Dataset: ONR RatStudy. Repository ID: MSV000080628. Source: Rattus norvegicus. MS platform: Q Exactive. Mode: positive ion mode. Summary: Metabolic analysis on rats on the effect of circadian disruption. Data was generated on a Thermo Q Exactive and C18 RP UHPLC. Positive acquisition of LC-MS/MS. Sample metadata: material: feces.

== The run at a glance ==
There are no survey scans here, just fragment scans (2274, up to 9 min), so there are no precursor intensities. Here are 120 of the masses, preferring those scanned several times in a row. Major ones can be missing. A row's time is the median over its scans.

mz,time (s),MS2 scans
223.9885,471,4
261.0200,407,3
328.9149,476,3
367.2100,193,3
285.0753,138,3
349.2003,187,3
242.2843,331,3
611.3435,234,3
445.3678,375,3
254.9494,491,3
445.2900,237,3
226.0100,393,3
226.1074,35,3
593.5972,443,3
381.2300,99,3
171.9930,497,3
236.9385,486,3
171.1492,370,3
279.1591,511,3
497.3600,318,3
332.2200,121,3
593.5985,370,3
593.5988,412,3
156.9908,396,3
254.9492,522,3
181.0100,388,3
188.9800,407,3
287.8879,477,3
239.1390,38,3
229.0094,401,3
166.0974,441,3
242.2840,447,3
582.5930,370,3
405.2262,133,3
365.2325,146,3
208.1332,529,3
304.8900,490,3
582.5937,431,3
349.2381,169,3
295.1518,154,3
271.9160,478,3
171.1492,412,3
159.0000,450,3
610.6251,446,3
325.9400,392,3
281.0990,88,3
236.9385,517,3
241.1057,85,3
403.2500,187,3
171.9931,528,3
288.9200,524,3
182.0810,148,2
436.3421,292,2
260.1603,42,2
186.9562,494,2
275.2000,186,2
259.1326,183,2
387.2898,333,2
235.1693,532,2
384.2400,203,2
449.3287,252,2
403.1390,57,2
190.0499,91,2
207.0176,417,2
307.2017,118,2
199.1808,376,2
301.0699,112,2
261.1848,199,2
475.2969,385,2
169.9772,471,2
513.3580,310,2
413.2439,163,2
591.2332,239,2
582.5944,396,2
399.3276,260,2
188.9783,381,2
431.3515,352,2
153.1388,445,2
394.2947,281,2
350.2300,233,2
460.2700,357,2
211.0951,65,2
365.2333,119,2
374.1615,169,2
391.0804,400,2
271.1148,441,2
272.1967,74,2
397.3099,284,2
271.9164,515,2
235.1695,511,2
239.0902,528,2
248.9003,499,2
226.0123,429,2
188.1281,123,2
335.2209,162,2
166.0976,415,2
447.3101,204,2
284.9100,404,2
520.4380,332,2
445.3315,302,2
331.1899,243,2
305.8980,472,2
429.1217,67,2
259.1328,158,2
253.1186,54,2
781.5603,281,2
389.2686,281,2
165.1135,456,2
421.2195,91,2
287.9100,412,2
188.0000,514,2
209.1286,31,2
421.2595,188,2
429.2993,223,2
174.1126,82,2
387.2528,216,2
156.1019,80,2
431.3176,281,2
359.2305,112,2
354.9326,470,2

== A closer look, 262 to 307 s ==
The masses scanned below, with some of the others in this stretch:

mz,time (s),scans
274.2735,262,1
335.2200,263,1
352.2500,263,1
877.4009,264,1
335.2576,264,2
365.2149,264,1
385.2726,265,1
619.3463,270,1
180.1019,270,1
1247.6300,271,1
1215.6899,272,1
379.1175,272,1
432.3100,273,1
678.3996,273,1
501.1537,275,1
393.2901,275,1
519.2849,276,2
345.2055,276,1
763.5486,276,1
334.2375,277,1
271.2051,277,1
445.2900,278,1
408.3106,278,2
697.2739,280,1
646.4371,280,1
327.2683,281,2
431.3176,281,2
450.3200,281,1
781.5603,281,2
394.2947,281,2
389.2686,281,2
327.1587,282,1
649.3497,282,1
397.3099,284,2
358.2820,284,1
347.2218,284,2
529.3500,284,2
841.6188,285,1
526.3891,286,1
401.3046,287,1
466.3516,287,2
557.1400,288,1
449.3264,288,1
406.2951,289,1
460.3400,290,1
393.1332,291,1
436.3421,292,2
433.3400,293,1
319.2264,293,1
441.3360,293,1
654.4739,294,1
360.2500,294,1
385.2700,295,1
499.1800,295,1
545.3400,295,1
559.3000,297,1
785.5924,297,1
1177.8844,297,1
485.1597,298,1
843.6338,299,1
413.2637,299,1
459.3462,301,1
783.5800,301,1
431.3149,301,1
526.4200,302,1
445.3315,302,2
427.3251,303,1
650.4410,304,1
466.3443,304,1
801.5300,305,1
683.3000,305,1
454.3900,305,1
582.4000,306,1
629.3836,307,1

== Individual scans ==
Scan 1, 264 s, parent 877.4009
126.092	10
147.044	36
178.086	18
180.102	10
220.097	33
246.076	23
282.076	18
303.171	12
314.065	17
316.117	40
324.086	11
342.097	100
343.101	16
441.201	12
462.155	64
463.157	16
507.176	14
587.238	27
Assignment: Formula: undetermined. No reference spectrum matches.

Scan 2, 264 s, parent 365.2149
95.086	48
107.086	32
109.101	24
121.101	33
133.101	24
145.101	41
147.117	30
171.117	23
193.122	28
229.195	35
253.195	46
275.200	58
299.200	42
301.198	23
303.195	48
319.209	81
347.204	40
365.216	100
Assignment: Formula only (level 4): ion C21H33O3S+; adduct uncertain.
Peak assignments:
- 365.216 = precursor
- 347.204 = C21H31O2S+ (loss of H2O)
- 319.209 = C20H31OS+ (loss of CH2O2)
- 303.195 = C19H27O3+ (loss of C2H6S)
- 301.198 = C20H29S+ (loss of CH2O2 + H2O)
- 299.200 = C20H27O2+
- 275.200 = C18H27O2+ (loss of C3H6OS)
- 253.195 = C19H25+
- 229.195 = C17H25+
- 193.122 = C12H17O2+
- 171.117 = C13H15+
- 147.117 = C11H15+
- 145.101 = C11H13+
- 109.101 = C8H13+
- 107.086 = C8H11+
- 95.086 = C7H11+

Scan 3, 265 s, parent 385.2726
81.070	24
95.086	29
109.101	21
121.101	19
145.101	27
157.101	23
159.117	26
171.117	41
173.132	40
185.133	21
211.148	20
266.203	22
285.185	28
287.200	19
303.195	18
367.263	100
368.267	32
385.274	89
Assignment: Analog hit: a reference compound | CC(CCC(=O)O)C1CCC2C3C(O)C(C)C4CC(O)CCC4(C)C3CC(O)C12C | [M+H-2H2O]+ | delta -2.0157 | -H2. That gives C25H37O3+. The scaffold is a hypothesis.
Peak assignments:
- 385.274 = precursor
- 367.263 = C25H35O2+ (loss of H2O)
- 287.200 = C19H27O2+ (loss of C6H10O)
- 285.185 = C19H25O2+
- 211.148 = C16H19+
- 185.133 = C14H17+
- 173.132 = C13H17+
- 171.117 = C13H15+
- 159.117 = C12H15+
- 157.101 = C12H13+
- 145.101 = C11H13+
- 109.101 = C8H13+
- 95.086 = C7H11+

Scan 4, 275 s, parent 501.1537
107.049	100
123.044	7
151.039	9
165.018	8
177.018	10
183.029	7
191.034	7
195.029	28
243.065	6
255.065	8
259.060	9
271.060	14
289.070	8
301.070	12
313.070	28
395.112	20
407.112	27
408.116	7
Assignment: Ion C29H25O8+, likely [M+H]+ of C29H24O8; structure open. Confidence 0.97. Likely class: Diarylheptanoids.
Peak assignments:
- 407.112 = C23H19O7+ (loss of C6H6O)
- 395.112 = C22H19O7+
- 313.070 = C17H13O6+
- 301.070 = C16H13O6+
- 289.070 = C15H13O6+
- 271.060 = C15H11O5+
- 259.060 = C14H11O5+
- 255.065 = C15H11O4+
- 243.065 = C14H11O4+
- 195.029 = C9H7O5+
- 191.034 = C10H7O4+
- 183.029 = C8H7O5+
- 177.018 = C9H5O4+
- 165.018 = C8H5O4+
- 151.039 = C8H7O3+
- 123.044 = C7H7O2+
- 107.049 = C7H7O+
Candidates for C29H24O8 [M+H]+, with the chance of each:
- gericudranin D, O=C1c2c(O)c(Cc3ccc(O)cc3)c(O)c(Cc3ccc(O)cc3)c2OC(c2ccc(O)cc2)C1O, p=0.13
- something else, p=0.87

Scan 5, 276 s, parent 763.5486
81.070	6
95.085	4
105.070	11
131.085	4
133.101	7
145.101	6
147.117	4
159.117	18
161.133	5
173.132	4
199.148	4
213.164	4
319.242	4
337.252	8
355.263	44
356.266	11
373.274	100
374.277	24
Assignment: C48H75O7+ fits the precursor's mass; [M+H]+ of C48H74O7. Structure not assigned.
Peak assignments:
- 373.274 = C24H37O3+
- 355.263 = C24H35O2+
- 337.252 = C24H33O+
- 319.242 = C24H31+
- 213.164 = C16H21+
- 199.148 = C15H19+
- 161.133 = C12H17+
- 159.117 = C12H15+
- 147.117 = C11H15+
- 145.101 = C11H13+
- 105.070 = C8H9+
- 81.070 = C6H9+

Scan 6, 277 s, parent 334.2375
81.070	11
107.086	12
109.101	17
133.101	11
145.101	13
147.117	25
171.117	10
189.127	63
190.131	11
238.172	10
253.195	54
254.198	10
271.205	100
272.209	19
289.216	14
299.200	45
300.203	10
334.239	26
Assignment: Ion C20H32NO3+, likely [M+NH4]+ of C20H28O3; structure open. Confidence 0.97.
Peak assignments:
- 334.239 = precursor
- 299.200 = C20H27O2+ (loss of H2O + NH3)
- 289.216 = C19H29O2+ (loss of CH3NO)
- 271.205 = C19H27O+ (loss of CH5NO2)
- 253.195 = C19H25+
- 189.127 = C13H17O+
- 171.117 = C13H15+
- 147.117 = C11H15+
- 145.101 = C11H13+
- 109.101 = C8H13+
- 107.086 = C8H11+
- 81.070 = C6H9+
Candidates for C20H28O3 [M+NH4]+, with the chance of each:
- CC(C)(O)c1ccc2c(c1)CCC1C(C)(C(=O)O)CCCC21C, p=0.18
- Majusanic acid E, CC(CO)c1ccc2c(c1)CCC1C(C)(C(=O)O)CCCC21C, p=0.06
- something else, p=0.76

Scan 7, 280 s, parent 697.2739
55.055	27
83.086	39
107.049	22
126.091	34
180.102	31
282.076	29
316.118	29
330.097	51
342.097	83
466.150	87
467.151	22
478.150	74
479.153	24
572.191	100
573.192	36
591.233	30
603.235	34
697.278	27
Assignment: Low-mass fragments fit 83.086 C6H11+, 55.055 C4H7+. Formula: undetermined. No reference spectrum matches.

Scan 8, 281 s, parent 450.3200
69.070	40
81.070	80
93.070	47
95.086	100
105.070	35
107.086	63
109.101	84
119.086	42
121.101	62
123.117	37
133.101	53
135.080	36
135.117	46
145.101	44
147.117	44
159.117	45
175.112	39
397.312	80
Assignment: Composition C26H44NO5+; not identified further. Confidence 0.99.
Peak assignments:
- 175.112 = C12H15O+
- 159.117 = C12H15+
- 147.117 = C11H15+
- 145.101 = C11H13+
- 135.117 = C10H15+
- 135.080 = C9H11O+
- 123.117 = C9H15+
- 119.086 = C9H11+
- 109.101 = C8H13+
- 107.086 = C8H11+
- 105.070 = C8H9+
- 95.086 = C7H11+
- 93.070 = C7H9+
- 81.070 = C6H9+
- 69.070 = C5H9+

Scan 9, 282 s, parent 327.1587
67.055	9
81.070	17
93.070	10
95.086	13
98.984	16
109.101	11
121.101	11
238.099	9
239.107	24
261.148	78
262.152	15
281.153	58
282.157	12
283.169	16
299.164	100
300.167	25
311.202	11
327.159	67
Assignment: Tentative composition C20H23O4+. Confidence 0.70.
Peak assignments:
- 327.159 = precursor
- 299.164 = C19H23O3+ (loss of CO)
- 283.169 = C19H23O2+ (loss of CO2)
- 281.153 = C19H21O2+ (loss of CH2O2)
- 261.148 = C16H21O3+ (loss of C4H2O)
- 239.107 = C16H15O2+ (loss of C4H8O2)
- 109.101 = C8H13+
- 95.086 = C7H11+
- 93.070 = C7H9+
- 81.070 = C6H9+
- 67.055 = C5H7+

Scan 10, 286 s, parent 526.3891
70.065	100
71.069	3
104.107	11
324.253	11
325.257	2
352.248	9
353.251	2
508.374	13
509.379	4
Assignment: Low-mass fragments fit 104.107 C5H14NO+, 70.065 C4H8N+. Formula: undetermined. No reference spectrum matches.

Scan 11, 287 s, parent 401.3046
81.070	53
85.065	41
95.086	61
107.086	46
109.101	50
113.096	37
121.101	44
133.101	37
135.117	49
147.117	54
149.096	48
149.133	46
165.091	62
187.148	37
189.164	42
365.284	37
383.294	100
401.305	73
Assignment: Composition C26H41O3+; not identified further. Confidence 1.00. Likely class: Steroids and steroid derivatives.
Peak assignments:
- 401.305 = precursor
- 383.294 = C26H39O2+ (loss of H2O)
- 365.284 = C26H37O+ (loss of 2 H2O)
- 189.164 = C14H21+
- 187.148 = C14H19+
- 165.091 = C10H13O2+
- 149.133 = C11H17+
- 149.096 = C10H13O+
- 147.117 = C11H15+
- 135.117 = C10H15+
- 113.096 = C7H13O+
- 109.101 = C8H13+
- 107.086 = C8H11+
- 95.086 = C7H11+
- 85.065 = C5H9O+
- 81.070 = C6H9+

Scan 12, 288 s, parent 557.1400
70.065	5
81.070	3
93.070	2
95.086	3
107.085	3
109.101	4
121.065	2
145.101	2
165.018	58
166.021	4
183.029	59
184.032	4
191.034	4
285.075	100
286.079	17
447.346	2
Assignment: Composition C31H25O10+; not identified further. Confidence 0.95.
Peak assignments:
- 285.075 = C16H13O5+
- 191.034 = C10H7O4+
- 183.029 = C8H7O5+
- 165.018 = C8H5O4+

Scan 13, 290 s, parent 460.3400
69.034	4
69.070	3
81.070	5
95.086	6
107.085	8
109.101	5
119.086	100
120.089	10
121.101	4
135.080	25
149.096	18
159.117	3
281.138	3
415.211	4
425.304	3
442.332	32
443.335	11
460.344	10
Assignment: Composition C28H46NO4+; not identified further. Confidence 0.99.
Peak assignments:
- 460.344 = precursor
- 442.332 = C28H44NO3+ (loss of H2O)
- 149.096 = C10H13O+
- 135.080 = C9H11O+
- 119.086 = C9H11+
- 109.101 = C8H13+
- 107.085 = C8H11+
- 95.086 = C7H11+
- 81.070 = C6H9+

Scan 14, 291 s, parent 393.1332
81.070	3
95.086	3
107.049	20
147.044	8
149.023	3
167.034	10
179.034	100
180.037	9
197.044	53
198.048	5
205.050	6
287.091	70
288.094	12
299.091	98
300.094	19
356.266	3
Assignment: Composition C23H21O6+; not identified further. Confidence 1.00. Likely class: Diarylheptanoids.
Peak assignments:
- 299.091 = C17H15O5+ (loss of C6H6O)
- 287.091 = C16H15O5+
- 205.050 = C11H9O4+
- 197.044 = C9H9O5+
- 179.034 = C9H7O4+
- 167.034 = C8H7O4+
- 147.044 = C9H7O2+
- 107.049 = C7H7O+

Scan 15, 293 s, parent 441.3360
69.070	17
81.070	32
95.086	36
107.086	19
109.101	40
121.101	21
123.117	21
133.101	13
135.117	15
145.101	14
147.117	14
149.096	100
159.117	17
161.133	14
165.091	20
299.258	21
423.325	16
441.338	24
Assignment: Level 3: related to the [M+H-H2O]+ ion of Trametenolic acid, CC(C)=CCCC(C(=O)O)C1CCC2(C)C3=C(CCC12C)C1(C)CCC(O)C(C)(C)C1CC3, with +O -CH2 (+1.9793 Da). Ion formula C29H45O3+. The link is tentative.
Peak assignments:
- 441.338 = precursor
- 161.133 = C12H17+
- 159.117 = C12H15+
- 149.096 = C10H13O+
- 147.117 = C11H15+
- 145.101 = C11H13+
- 135.117 = C10H15+
- 123.117 = C9H15+
- 109.101 = C8H13+
- 107.086 = C8H11+
- 95.086 = C7H11+
- 81.070 = C6H9+
- 69.070 = C5H9+

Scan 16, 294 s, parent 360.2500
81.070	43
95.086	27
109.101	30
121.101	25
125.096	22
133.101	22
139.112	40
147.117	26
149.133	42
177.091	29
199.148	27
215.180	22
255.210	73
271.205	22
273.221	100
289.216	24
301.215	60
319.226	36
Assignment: Composition C22H34NO3+; not identified further. Confidence 0.93.
Peak assignments:
- 319.226 = C20H31O3+ (loss of C2H3N)
- 301.215 = C20H29O2+ (loss of C2H5NO)
- 289.216 = C19H29O2+ (loss of C3H5NO)
- 273.221 = C19H29O+ (loss of C3H5NO2)
- 271.205 = C19H27O+ (loss of C3H7NO2)
- 255.210 = C19H27+
- 215.180 = C16H23+
- 199.148 = C15H19+
- 177.091 = C11H13O2+
- 149.133 = C11H17+
- 147.117 = C11H15+
- 139.112 = C9H15O+
- 125.096 = C8H13O+
- 109.101 = C8H13+
- 95.086 = C7H11+
- 81.070 = C6H9+

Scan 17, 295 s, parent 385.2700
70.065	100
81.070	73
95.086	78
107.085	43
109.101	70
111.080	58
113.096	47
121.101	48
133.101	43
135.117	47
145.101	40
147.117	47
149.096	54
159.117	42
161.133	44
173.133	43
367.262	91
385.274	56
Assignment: Low-mass fragments fit 173.133 C13H17+, 161.133 C12H17+, 159.117 C12H15+, 147.117 C11H15+, 145.101 C11H13+, 135.117 C10H15+, 109.101 C8H13+, 107.085 C8H11+, 95.086 C7H11+, 81.070 C6H9+, 70.065 C4H8N+. Formula: undetermined. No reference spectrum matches.

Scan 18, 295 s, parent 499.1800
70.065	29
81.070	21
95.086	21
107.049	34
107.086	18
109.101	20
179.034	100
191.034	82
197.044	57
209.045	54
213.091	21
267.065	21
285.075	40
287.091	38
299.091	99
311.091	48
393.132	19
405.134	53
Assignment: Low-mass fragments fit 109.101 C8H13+, 107.086 C8H11+, 95.086 C7H11+, 81.070 C6H9+, 70.065 C4H8N+. Formula: undetermined. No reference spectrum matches.

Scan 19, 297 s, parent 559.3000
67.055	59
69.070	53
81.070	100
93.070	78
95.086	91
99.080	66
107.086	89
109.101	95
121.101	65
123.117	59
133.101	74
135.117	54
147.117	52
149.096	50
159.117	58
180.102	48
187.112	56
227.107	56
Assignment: Low-mass fragments fit 159.117 C12H15+, 147.117 C11H15+, 135.117 C10H15+, 123.117 C9H15+, 109.101 C8H13+, 107.086 C8H11+, 95.086 C7H11+, 93.070 C7H9+, 81.070 C6H9+, 69.070 C5H9+, 67.055 C5H7+. Formula: undetermined. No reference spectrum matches.

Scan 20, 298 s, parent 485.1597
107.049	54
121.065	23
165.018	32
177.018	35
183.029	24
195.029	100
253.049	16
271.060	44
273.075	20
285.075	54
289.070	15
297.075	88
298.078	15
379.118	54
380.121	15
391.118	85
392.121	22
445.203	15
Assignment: Ion C29H25O7+, likely [M+H]+ of C29H24O7; structure open. Confidence 0.99.
Peak assignments:
- 391.118 = C23H19O6+ (loss of C6H6O)
- 379.118 = C22H19O6+
- 297.075 = C17H13O5+
- 289.070 = C15H13O6+
- 285.075 = C16H13O5+
- 273.075 = C15H13O5+
- 271.060 = C15H11O5+
- 253.049 = C15H9O4+
- 195.029 = C9H7O5+
- 183.029 = C8H7O5+
- 177.018 = C9H5O4+
- 165.018 = C8H5O4+
- 121.065 = C8H9O+
- 107.049 = C7H7O+

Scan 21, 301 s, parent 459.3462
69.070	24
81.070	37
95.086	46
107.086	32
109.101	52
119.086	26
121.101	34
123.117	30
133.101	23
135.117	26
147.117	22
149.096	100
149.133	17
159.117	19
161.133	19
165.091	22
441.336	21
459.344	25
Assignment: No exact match. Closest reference: Obeticholic acid, CCC1C(O)C2C3CCC(C(C)CCC(=O)O)C3(C)CCC2C2(C)CCC(O)CC12 ([M+H-H2O]+ 403.3207), shifted by +56.0262 (+C3H4O). Ion formula C29H47O4+. The link is tentative.
Peak assignments:
- 459.344 = precursor
- 161.133 = C12H17+
- 159.117 = C12H15+
- 149.133 = C11H17+
- 149.096 = C10H13O+
- 147.117 = C11H15+
- 135.117 = C10H15+
- 123.117 = C9H15+
- 119.086 = C9H11+
- 109.101 = C8H13+
- 107.086 = C8H11+
- 95.086 = C7H11+
- 81.070 = C6H9+
- 69.070 = C5H9+

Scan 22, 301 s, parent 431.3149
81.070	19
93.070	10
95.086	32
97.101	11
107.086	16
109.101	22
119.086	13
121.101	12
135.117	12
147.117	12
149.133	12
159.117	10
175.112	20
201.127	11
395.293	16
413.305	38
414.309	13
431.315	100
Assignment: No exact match. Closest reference: ChenoDeoxyCholic acid, CC(CCC(=O)O)C1CCC2C3C(O)CC4CC(O)CCC4(C)C3CCC12C ([M+H-H2O]+ 375.2894), shifted by +56.0262 (+C3H4O). Ion formula C27H43O4+. The scaffold is a hypothesis.
Peak assignments:
- 431.315 = precursor
- 413.305 = C27H41O3+ (loss of H2O)
- 395.293 = C27H39O2+ (loss of 2 H2O)
- 201.127 = C14H17O+
- 175.112 = C12H15O+
- 159.117 = C12H15+
- 149.133 = C11H17+
- 147.117 = C11H15+
- 135.117 = C10H15+
- 119.086 = C9H11+
- 109.101 = C8H13+
- 107.086 = C8H11+
- 95.086 = C7H11+
- 93.070 = C7H9+
- 81.070 = C6H9+

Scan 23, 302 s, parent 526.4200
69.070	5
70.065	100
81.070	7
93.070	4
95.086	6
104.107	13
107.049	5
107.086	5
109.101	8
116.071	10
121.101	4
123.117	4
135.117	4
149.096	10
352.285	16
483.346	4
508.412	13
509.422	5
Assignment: Candidate ion formulas, none certain: C29H56N3O5+ 0.62. The first would be C29H55N3O5 as [M+H]+. Assuming C29H56N3O5+: assigned product ions: 508.412 C29H54N3O4+, 352.285 C21H38NO3+, 149.096 C10H13O+, 123.117 C9H15+, 116.071 C5H10NO2+, 109.101 C8H13+, 107.086 C8H11+, 107.049 C7H7O+, 104.107 C5H14NO+, 95.086 C7H11+, 93.070 C7H9+, 81.070 C6H9+, 70.065 C4H8N+, 69.070 C5H9+. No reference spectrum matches.

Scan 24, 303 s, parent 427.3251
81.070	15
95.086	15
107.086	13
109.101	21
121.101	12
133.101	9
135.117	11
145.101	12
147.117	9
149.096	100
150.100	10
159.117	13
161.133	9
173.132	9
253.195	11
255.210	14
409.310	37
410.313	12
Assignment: Low-mass fragments fit 173.132 C13H17+, 161.133 C12H17+, 159.117 C12H15+, 147.117 C11H15+, 145.101 C11H13+, 135.117 C10H15+, 109.101 C8H13+, 107.086 C8H11+, 95.086 C7H11+, 81.070 C6H9+. Formula: undetermined. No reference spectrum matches.

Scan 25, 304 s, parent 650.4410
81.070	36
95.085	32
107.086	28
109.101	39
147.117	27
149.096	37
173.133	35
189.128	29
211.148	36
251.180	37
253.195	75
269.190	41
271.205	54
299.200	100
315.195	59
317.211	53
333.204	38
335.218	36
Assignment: Composition C40H60NO6+; not identified further. Confidence 0.94.
Peak assignments:
- 333.204 = C20H29O4+
- 317.211 = C20H29O3+
- 315.195 = C20H27O3+
- 299.200 = C20H27O2+
- 271.205 = C19H27O+
- 269.190 = C19H25O+
- 253.195 = C19H25+
- 251.180 = C19H23+
- 211.148 = C16H19+
- 189.128 = C13H17O+
- 173.133 = C13H17+
- 149.096 = C10H13O+
- 147.117 = C11H15+
- 109.101 = C8H13+
- 107.086 = C8H11+
- 95.085 = C7H11+
- 81.070 = C6H9+

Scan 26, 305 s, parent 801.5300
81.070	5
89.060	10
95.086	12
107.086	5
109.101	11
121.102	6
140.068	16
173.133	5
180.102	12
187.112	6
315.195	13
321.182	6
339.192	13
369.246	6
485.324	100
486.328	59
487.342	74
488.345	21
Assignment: Low-mass fragments fit 109.101 C8H13+, 95.086 C7H11+, 89.060 C4H9O2+, 81.070 C6H9+. Formula: undetermined. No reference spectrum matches.

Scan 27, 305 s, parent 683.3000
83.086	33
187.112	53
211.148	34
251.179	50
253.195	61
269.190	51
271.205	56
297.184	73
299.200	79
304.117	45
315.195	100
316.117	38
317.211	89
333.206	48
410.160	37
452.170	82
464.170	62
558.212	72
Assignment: Low-mass fragments fit 83.086 C6H11+. Formula: undetermined. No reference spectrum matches.

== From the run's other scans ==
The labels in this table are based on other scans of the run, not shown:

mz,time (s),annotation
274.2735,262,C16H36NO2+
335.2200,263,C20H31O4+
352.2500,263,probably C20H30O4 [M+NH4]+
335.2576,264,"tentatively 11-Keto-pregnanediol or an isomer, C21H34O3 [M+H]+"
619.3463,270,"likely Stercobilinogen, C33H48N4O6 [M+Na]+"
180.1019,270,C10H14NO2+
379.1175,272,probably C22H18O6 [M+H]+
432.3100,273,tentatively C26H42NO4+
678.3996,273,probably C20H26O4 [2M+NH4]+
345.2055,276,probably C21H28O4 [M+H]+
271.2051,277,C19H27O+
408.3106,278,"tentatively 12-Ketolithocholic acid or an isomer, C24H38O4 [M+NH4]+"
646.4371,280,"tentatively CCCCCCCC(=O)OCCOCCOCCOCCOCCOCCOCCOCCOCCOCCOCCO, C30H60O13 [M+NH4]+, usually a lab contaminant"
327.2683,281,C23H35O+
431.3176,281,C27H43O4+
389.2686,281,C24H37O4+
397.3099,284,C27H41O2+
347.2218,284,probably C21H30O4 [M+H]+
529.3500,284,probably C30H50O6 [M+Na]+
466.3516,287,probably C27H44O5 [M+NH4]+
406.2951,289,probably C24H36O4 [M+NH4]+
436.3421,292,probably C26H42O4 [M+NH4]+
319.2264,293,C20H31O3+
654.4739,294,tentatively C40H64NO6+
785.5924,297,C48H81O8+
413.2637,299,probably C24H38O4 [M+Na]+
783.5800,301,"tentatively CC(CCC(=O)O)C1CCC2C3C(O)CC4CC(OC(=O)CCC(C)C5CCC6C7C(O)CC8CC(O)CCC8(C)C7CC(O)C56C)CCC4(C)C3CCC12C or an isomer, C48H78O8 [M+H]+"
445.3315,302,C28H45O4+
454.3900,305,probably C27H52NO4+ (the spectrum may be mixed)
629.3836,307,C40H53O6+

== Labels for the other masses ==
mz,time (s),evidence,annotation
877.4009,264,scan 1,not assigned
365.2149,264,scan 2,C21H33O3S+
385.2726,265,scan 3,C25H37O3+
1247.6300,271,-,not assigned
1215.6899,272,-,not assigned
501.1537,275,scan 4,probably C29H24O8 [M+H]+
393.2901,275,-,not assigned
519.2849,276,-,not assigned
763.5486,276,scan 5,probably C48H74O7 [M+H]+
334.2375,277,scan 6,probably C20H28O3 [M+NH4]+
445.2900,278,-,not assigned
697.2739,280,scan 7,not assigned
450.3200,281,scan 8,C26H44NO5+
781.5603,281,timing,probably [2M+H]+ of the molecule that gives 408.3106 (tentatively 12-Ketolithocholic acid or an isomer)
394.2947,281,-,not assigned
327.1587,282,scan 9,tentatively C20H23O4+
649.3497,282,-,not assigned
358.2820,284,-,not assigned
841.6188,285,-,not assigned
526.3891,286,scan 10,not assigned
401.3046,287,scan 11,C26H41O3+
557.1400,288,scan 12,C31H25O10+
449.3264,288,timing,probably [M+H]+ of the molecule that gives 466.3516 (C27H44O5)
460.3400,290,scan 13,C28H46NO4+
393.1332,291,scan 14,C23H21O6+
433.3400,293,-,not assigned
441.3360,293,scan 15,C29H45O3+
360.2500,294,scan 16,C22H34NO3+
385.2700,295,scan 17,not assigned
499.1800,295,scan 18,not assigned
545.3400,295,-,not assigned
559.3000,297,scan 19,not assigned
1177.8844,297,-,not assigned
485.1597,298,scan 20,probably C29H24O7 [M+H]+
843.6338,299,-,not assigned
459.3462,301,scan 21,C29H47O4+
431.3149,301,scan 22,C27H43O4+
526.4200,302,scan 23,not assigned
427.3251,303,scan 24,not assigned
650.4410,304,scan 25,C40H60NO6+
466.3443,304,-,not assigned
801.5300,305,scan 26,not assigned
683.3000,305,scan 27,not assigned
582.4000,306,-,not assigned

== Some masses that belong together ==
- At 278 s, 2 masses probably come from one molecule, tentatively 12-Ketolithocholic acid or an isomer (C24H38O4): 408.3106 [M+NH4]+ and 781.5603 [2M+H]+.
- At 287 s, 2 masses probably come from one molecule, C27H44O5: 466.3516 [M+NH4]+ and 449.3264 [M+H]+.